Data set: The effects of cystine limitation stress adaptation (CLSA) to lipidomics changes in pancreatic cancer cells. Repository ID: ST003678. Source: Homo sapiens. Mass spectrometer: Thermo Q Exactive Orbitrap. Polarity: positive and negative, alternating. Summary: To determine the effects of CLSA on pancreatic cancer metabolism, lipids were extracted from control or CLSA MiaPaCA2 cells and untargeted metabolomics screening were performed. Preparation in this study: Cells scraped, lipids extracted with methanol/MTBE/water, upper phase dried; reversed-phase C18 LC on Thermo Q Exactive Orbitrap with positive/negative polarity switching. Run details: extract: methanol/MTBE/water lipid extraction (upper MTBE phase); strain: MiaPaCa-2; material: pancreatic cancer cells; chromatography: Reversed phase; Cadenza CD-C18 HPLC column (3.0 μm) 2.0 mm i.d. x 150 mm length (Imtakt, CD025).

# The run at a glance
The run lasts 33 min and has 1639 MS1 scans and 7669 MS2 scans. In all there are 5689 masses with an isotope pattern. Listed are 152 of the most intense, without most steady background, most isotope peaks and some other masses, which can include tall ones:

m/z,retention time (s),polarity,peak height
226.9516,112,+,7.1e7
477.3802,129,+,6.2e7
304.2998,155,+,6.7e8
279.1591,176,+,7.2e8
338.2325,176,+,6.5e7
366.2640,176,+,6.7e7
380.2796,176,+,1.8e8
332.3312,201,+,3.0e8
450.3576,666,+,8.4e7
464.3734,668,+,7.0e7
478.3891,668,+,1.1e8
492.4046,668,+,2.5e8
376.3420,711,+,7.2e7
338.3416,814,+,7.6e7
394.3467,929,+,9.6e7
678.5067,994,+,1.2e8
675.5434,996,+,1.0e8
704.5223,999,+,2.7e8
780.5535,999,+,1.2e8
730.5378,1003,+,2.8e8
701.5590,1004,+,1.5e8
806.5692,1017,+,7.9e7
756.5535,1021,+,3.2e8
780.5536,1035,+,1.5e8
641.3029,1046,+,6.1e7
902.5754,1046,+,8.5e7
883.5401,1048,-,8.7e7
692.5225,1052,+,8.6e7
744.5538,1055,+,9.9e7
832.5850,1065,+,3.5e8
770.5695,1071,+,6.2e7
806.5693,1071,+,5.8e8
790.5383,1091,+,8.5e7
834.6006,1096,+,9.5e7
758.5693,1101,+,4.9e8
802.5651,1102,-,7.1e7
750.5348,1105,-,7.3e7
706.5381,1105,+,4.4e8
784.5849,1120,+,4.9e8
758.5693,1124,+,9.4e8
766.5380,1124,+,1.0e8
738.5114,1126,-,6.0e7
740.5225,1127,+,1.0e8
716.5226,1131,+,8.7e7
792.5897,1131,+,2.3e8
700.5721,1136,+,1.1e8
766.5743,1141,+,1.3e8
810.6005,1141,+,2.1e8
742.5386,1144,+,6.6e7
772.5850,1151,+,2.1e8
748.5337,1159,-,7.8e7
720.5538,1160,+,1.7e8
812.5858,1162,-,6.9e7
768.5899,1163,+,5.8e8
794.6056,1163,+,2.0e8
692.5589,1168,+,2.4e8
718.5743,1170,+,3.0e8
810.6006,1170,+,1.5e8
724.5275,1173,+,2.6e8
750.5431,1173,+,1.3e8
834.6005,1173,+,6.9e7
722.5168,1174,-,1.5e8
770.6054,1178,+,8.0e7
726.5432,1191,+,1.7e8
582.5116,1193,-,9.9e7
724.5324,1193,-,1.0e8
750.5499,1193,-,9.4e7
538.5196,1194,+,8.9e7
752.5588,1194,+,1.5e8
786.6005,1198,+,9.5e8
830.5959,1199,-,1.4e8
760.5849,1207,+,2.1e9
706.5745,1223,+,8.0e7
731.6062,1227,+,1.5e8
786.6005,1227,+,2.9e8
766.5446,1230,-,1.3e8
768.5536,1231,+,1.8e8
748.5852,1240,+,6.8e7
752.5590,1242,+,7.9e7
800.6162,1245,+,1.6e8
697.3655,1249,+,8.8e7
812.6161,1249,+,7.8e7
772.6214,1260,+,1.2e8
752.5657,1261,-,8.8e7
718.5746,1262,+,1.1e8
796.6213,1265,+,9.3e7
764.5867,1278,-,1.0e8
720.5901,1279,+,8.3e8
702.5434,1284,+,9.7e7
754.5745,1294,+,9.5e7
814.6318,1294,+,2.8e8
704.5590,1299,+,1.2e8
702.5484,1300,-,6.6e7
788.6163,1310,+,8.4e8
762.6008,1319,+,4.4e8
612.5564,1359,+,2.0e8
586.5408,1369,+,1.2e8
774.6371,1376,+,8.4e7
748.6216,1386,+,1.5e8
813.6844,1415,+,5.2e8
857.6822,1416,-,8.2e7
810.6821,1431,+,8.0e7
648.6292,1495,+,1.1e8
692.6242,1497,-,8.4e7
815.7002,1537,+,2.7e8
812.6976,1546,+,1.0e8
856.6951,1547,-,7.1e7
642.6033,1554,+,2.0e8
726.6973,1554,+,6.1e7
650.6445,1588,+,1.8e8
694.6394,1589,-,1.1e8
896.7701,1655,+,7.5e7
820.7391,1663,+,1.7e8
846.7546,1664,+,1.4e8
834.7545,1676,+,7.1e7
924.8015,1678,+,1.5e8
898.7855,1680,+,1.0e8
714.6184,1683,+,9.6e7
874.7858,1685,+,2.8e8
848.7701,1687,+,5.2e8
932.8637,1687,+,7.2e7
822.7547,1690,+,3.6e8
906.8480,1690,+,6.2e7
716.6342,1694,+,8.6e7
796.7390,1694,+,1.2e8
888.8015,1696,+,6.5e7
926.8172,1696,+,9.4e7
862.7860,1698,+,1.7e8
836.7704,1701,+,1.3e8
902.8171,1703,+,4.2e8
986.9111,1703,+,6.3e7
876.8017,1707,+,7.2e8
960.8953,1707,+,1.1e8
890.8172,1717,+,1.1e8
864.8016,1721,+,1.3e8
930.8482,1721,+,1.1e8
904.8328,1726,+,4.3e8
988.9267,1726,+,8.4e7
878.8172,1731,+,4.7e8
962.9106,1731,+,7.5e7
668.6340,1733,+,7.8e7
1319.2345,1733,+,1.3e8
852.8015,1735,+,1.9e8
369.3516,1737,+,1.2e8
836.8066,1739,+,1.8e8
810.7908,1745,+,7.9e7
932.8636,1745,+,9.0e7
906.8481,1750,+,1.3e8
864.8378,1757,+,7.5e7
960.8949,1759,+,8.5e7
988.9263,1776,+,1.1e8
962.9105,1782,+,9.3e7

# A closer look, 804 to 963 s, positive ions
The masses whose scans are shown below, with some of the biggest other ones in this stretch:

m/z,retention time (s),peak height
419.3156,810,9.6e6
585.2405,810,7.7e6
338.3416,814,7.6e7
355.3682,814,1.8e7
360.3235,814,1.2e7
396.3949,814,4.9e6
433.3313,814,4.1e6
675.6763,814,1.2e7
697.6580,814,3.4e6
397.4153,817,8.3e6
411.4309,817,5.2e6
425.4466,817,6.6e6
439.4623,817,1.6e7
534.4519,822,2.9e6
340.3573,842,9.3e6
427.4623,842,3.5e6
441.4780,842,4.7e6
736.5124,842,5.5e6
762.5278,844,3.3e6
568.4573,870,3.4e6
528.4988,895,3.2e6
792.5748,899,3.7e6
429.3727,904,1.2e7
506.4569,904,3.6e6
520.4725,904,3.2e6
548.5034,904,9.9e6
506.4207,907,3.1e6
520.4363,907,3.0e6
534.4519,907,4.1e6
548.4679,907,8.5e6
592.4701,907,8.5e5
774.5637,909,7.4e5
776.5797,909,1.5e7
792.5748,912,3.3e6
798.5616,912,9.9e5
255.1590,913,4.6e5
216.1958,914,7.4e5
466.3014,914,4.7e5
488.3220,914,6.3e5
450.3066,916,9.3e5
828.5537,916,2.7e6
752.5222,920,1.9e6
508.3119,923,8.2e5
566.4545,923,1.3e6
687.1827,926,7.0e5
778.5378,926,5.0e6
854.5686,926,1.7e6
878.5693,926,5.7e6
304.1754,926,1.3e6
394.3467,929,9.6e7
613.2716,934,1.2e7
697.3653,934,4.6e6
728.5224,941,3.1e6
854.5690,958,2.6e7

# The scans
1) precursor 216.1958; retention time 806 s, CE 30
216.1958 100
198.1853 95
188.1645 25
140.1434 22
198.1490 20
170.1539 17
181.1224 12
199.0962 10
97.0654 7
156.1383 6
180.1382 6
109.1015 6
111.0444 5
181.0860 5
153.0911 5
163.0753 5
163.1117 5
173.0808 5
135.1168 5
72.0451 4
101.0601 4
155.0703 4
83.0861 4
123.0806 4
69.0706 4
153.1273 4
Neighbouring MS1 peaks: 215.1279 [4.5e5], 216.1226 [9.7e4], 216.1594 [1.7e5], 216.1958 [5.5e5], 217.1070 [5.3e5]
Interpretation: Ion C12H26NO2+, likely [M+H]+ of C12H25NO2; structure open. Estimated probability 0.81.
Annotated peaks: 69.0706 C5H9+ (loss of C7H17NO2); 72.0451 C3H6NO+ (loss of C9H20O); 83.0861 C6H11+ (loss of C6H15NO2); 97.0654 C6H9O+; 101.0601 C5H9O2+ (loss of C7H17N); 109.1015 C8H13+; 135.1168 C10H15+; 140.1434 C9H18N+ (loss of C3H8O2); 153.1273 C10H17O+; 156.1383 C9H18NO+ (loss of C3H8O); 170.1539 C10H20NO+ (loss of C2H6O); 188.1645 C10H22NO2+ (loss of C2H4); 198.1853 C12H24NO+ (loss of H2O); 216.1958 precursor

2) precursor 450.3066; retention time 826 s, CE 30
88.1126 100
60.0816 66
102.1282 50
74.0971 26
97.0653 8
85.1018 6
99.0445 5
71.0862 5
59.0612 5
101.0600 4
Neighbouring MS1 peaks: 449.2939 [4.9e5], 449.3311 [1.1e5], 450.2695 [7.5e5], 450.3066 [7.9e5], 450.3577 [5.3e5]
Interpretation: Ranked ion formulas (unconfirmed): C22H44NO8+, score 0.89. If C22H44NO8+: peaks explained: 101.0600 C5H9O2+, 99.0445 C5H7O2+, 97.0653 C6H9O+, 85.1018 C6H13+, 71.0862 C5H11+. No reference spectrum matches. The spectrum may be mixed.

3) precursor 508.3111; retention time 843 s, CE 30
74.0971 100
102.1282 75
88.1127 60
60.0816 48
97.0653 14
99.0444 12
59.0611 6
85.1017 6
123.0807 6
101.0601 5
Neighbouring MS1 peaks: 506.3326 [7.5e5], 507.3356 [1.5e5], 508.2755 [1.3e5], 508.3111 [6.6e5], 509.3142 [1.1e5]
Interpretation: Ion formula probably C24H46NO10+. This spectrum alone may not be enough to confirm it. Estimated probability 0.54.
Annotated peaks: 85.1017 C6H13+; 97.0653 C6H9O+; 99.0444 C5H7O2+; 101.0601 C5H9O2+; 123.0807 C8H11O+

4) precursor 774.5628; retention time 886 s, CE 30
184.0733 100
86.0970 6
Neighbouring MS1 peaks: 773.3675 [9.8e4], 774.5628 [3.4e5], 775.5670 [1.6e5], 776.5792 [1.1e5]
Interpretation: Likely the lipid PC 34:2;O (C42H80NO9P, [M+H]+). Estimated probability 0.86.
Annotated peaks: 86.0970 C5H12N+; 184.0733 C5H15NO4P+

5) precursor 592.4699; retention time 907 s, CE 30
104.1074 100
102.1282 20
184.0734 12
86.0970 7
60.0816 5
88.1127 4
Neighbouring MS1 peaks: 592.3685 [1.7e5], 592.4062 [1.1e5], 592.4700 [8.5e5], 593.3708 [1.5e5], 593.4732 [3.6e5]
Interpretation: [M+H]+ of LPC O-24:1, C32H66NO6P. Estimated probability 0.93.
Annotated peaks: 60.0816 C3H10N+; 86.0970 C5H12N+; 88.1127 C5H14N+; 102.1282 C6H16N+; 104.1074 C5H14NO+; 184.0734 C5H15NO4P+

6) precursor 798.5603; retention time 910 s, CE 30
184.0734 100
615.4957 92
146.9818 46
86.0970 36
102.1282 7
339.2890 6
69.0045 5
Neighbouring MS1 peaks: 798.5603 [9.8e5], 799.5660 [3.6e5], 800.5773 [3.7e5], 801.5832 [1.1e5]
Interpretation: Ion formula probably C42H82NNaO9P+. Estimated probability 0.87. Likely class: Glycerophospholipids. This ion alone may not settle the call.
Annotated peaks: 86.0970 C5H12N+; 102.1282 C6H16N+; 146.9818 C2H5NaO4P+

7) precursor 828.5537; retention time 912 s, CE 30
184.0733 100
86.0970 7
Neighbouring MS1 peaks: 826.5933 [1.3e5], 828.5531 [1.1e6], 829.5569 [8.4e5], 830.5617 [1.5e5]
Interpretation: Likely the lipid PC 40:9 (C48H78NO8P, [M+H]+). Estimated probability 0.88.
Annotated peaks: 86.0970 C5H12N+; 184.0733 C5H15NO4P+

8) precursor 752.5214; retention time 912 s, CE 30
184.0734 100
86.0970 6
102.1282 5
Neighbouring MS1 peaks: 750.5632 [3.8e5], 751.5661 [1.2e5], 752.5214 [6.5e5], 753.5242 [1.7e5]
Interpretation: Lipid: PC 34:5 (C42H74NO8P, [M+H]+). Only the total of carbons and double bonds is known.
Annotated peaks: 86.0970 C5H12N+; 102.1282 C6H16N+; 184.0734 C5H15NO4P+

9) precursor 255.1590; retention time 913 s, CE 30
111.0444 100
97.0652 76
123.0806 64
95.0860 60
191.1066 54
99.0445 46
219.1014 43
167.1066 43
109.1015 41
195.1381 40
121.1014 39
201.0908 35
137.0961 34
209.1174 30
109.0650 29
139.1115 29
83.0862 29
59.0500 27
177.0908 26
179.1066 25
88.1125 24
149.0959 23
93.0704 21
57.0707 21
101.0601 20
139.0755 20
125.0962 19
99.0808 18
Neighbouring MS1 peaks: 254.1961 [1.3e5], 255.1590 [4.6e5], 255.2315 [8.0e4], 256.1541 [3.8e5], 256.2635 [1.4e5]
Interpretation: Ion C14H23O4+, likely [M+H]+ of C14H22O4; structure open. Estimated probability 0.78.
Annotated peaks: 57.0707 C4H9+ (loss of C10H14O4); 59.0500 C3H7O+ (loss of C11H16O3); 83.0862 C6H11+ (loss of C8H12O4); 93.0704 C7H9+ (loss of C7H14O4); 95.0860 C7H11+ (loss of C7H12O4); 97.0652 C6H9O+ (loss of C8H14O3); 99.0445 C5H7O2+ (loss of C9H16O2); 99.0808 C6H11O+ (loss of C8H12O3); 101.0601 C5H9O2+ (loss of C9H14O2); 109.0650 C7H9O+ (loss of C7H14O3); 109.1015 C8H13+ (loss of C6H10O4); 111.0444 C6H7O2+ (loss of C8H16O2); 121.1014 C9H13+ (loss of C5H10O4); 123.0806 C8H11O+ (loss of C6H12O3); 125.0962 C8H13O+ (loss of C6H10O3); 137.0961 C9H13O+ (loss of C5H10O3); 139.0755 C8H11O2+ (loss of C6H12O2); 139.1115 C9H15O+ (loss of C5H8O3); 149.0959 C10H13O+ (loss of C4H10O3); 167.1066 C10H15O2+ (loss of C4H8O2); 177.0908 C11H13O2+; 179.1066 C11H15O2+ (loss of C3H8O2); 191.1066 C12H15O2+; 195.1381 C12H19O2+ (loss of C2H4O2); 209.1174 C12H17O3+ (loss of C2H6O)

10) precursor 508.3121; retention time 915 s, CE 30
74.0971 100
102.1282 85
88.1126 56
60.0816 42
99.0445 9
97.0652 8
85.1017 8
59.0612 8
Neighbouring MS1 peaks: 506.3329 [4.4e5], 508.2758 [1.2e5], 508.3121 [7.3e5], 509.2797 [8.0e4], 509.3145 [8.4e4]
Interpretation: Ranked ion formulas (unconfirmed): C24H46NO10+, score 0.79. If C24H46NO10+: fragments: 99.0445 C5H7O2+, 97.0652 C6H9O+, 85.1017 C6H13+. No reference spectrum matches.

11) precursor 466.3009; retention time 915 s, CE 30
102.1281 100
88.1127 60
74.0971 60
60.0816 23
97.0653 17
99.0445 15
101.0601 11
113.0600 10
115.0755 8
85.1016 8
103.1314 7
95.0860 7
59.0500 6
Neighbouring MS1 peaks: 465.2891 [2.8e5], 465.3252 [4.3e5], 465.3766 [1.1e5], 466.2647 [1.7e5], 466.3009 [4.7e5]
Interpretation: Ranked ion formulas (unconfirmed): C22H44NO9+, score 0.80; C26H44NO4S+, score 0.12. If C22H44NO9+: assigned ions: 115.0755 C6H11O2+, 113.0600 C6H9O2+, 101.0601 C5H9O2+, 99.0445 C5H7O2+, 97.0653 C6H9O+, 95.0860 C7H11+, 85.1016 C6H13+, 59.0500 C3H7O+. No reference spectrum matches.

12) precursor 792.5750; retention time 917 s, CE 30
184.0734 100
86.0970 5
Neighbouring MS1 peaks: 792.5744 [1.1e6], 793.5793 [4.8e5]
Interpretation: [M+H]+ of PC 34:1;O2, C42H82NO10P. Estimated probability 0.93.
Annotated peaks: 86.0970 C5H12N+; 184.0734 C5H15NO4P+

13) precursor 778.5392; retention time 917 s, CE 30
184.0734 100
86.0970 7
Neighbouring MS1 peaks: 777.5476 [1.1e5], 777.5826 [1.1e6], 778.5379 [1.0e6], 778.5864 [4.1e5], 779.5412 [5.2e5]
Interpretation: phosphatidylcholine; PC 36:6; C44H76NO8P; [M+H]+.
Annotated peaks: 86.0970 C5H12N+; 184.0734 C5H15NO4P+

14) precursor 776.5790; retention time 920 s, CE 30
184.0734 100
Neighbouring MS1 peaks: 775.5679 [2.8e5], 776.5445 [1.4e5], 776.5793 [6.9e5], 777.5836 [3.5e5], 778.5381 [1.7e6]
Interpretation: The ion is C42H83NO9P+. Estimated probability 0.97. Likely class: Glycerophospholipids.
Annotated peaks: 184.0734 C5H15NO4P+

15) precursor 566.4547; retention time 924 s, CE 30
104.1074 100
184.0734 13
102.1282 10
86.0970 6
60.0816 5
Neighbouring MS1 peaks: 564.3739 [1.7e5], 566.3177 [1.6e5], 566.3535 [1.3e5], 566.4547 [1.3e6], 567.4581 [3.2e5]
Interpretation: The ion is C30H65NO6P+. Estimated probability 1.00. Likely class: Glycerophospholipids.
Annotated peaks: 60.0816 C3H10N+; 86.0970 C5H12N+; 102.1282 C6H16N+; 104.1074 C5H14NO+; 184.0734 C5H15NO4P+

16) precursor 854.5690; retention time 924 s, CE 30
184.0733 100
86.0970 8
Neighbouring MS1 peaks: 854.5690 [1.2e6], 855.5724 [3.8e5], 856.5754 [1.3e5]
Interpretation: Level 3: PC 42:10 | C50H80NO8P | [M+H]+.
Annotated peaks: 86.0970 C5H12N+; 184.0733 C5H15NO4P+

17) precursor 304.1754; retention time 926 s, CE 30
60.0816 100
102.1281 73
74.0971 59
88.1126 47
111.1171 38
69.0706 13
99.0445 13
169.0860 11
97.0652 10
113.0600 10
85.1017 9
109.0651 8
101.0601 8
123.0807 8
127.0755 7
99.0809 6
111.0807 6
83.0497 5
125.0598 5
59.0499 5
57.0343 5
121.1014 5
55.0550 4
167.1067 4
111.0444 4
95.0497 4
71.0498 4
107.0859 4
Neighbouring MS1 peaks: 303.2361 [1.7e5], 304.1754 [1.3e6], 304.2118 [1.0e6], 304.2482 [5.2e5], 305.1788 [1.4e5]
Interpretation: Ion formula probably C14H26NO6+. Estimated probability 0.78. The spectrum may be mixed.
Annotated peaks: 55.0550 C4H7+; 57.0343 C3H5O+; 59.0499 C3H7O+; 69.0706 C5H9+; 71.0498 C4H7O+; 83.0497 C5H7O+; 85.1017 C6H13+; 95.0497 C6H7O+; 97.0652 C6H9O+; 99.0445 C5H7O2+; 99.0809 C6H11O+; 101.0601 C5H9O2+; 107.0859 C8H11+ (loss of C6H15NO6); 109.0651 C7H9O+ (loss of C7H17NO5); 111.0444 C6H7O2+ (loss of C8H19NO4); 111.0807 C7H11O+ (loss of C7H15NO5); 111.1171 C8H15+ (loss of C6H11NO6); 113.0600 C6H9O2+ (loss of C8H17NO4); 121.1014 C9H13+ (loss of C5H13NO6); 123.0807 C8H11O+ (loss of C6H15NO5); 125.0598 C7H9O2+ (loss of C7H17NO4); 127.0755 C7H11O2+ (loss of C7H15NO4); 167.1067 C10H15O2+ (loss of C4H11NO4); 169.0860 C9H13O3+ (loss of C5H13NO3)

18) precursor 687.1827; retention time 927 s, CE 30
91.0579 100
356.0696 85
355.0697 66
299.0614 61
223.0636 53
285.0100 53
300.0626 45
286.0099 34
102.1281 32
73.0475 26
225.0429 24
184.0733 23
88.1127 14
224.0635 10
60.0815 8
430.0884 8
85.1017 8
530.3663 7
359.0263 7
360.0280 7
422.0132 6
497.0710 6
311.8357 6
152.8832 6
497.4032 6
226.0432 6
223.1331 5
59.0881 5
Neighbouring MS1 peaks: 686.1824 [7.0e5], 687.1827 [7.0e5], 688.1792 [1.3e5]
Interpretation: Reads as siloxane background ion. Estimated probability 0.95.

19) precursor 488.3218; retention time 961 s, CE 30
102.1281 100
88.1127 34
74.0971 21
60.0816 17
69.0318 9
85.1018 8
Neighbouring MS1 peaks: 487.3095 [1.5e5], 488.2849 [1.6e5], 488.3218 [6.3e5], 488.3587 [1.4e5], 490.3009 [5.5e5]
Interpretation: By mass alone: 102.1281 C6H16N+, 88.1127 C5H14N+, 85.1018 C6H13+, 74.0971 C4H12N+, 60.0816 C3H10N+. Ranked ion formulas (unconfirmed): C25H46NO8+, score 0.80. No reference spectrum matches.

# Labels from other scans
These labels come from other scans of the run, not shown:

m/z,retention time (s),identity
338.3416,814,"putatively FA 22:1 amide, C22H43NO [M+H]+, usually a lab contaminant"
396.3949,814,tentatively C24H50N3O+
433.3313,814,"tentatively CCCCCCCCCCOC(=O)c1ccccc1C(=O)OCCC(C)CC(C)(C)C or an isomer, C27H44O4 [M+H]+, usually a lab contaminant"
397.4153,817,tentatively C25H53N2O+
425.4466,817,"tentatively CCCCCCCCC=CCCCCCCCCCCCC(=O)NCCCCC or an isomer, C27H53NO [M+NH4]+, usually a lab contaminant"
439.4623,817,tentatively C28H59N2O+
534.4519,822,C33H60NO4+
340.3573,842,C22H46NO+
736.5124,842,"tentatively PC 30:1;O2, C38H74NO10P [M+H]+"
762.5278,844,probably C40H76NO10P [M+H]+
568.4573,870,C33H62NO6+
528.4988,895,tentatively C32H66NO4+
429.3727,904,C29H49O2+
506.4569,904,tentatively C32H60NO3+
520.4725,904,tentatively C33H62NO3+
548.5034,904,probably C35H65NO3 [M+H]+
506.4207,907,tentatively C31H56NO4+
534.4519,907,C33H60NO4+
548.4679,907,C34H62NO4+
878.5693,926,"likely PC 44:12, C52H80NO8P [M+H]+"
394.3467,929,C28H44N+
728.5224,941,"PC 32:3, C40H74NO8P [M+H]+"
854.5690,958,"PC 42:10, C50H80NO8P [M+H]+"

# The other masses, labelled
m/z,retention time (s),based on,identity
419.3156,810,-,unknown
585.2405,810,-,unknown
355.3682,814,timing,"probably [M+NH4]+ of the molecule that gives 338.3416 (putatively FA 22:1 amide), usually a lab contaminant"
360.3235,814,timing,"probably [M+Na]+ of the molecule that gives 338.3416 (putatively FA 22:1 amide), usually a lab contaminant"
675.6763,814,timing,"probably [2M+H]+ of the molecule that gives 338.3416 (putatively FA 22:1 amide), usually a lab contaminant"
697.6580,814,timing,"probably [2M+Na]+ of the molecule that gives 338.3416 (putatively FA 22:1 amide), usually a lab contaminant"
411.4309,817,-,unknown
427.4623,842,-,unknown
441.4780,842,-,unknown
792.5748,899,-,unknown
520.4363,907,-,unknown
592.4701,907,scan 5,"LPC O-24:1, C32H66NO6P [M+H]+"
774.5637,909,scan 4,"likely PC 34:2;O, C42H80NO9P [M+H]+"
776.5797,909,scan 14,C42H83NO9P+
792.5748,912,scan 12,"PC 34:1;O2, C42H82NO10P [M+H]+"
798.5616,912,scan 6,tentatively C42H82NNaO9P+
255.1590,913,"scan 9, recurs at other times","probably C14H22O4 [M+H]+ (perhaps background, or a peak's tail)"
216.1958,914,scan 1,probably C12H25NO2 [M+H]+
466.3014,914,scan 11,unknown
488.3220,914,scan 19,unknown
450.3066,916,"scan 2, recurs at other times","unknown (perhaps background, or a peak's tail)"
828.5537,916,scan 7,"likely PC 40:9, C48H78NO8P [M+H]+"
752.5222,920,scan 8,"PC 34:5, C42H74NO8P [M+H]+"
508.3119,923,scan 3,tentatively C24H46NO10+
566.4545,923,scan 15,C30H65NO6P+
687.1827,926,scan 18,probably a siloxane background ion
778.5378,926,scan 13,"PC 36:6, C44H76NO8P [M+H]+"
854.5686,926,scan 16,"PC 42:10, C50H80NO8P [M+H]+"
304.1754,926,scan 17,tentatively C14H26NO6+ (the spectrum may be mixed)
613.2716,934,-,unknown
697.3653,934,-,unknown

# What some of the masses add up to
- At 814 s, 5 masses probably come from one molecule, putatively FA 22:1 amide (C22H43NO), usually a lab contaminant: 338.3416 [M+H]+, 360.3235 [M+Na]+, 355.3682 [M+NH4]+, 675.6763 [2M+H]+ and 697.6580 [2M+Na]+.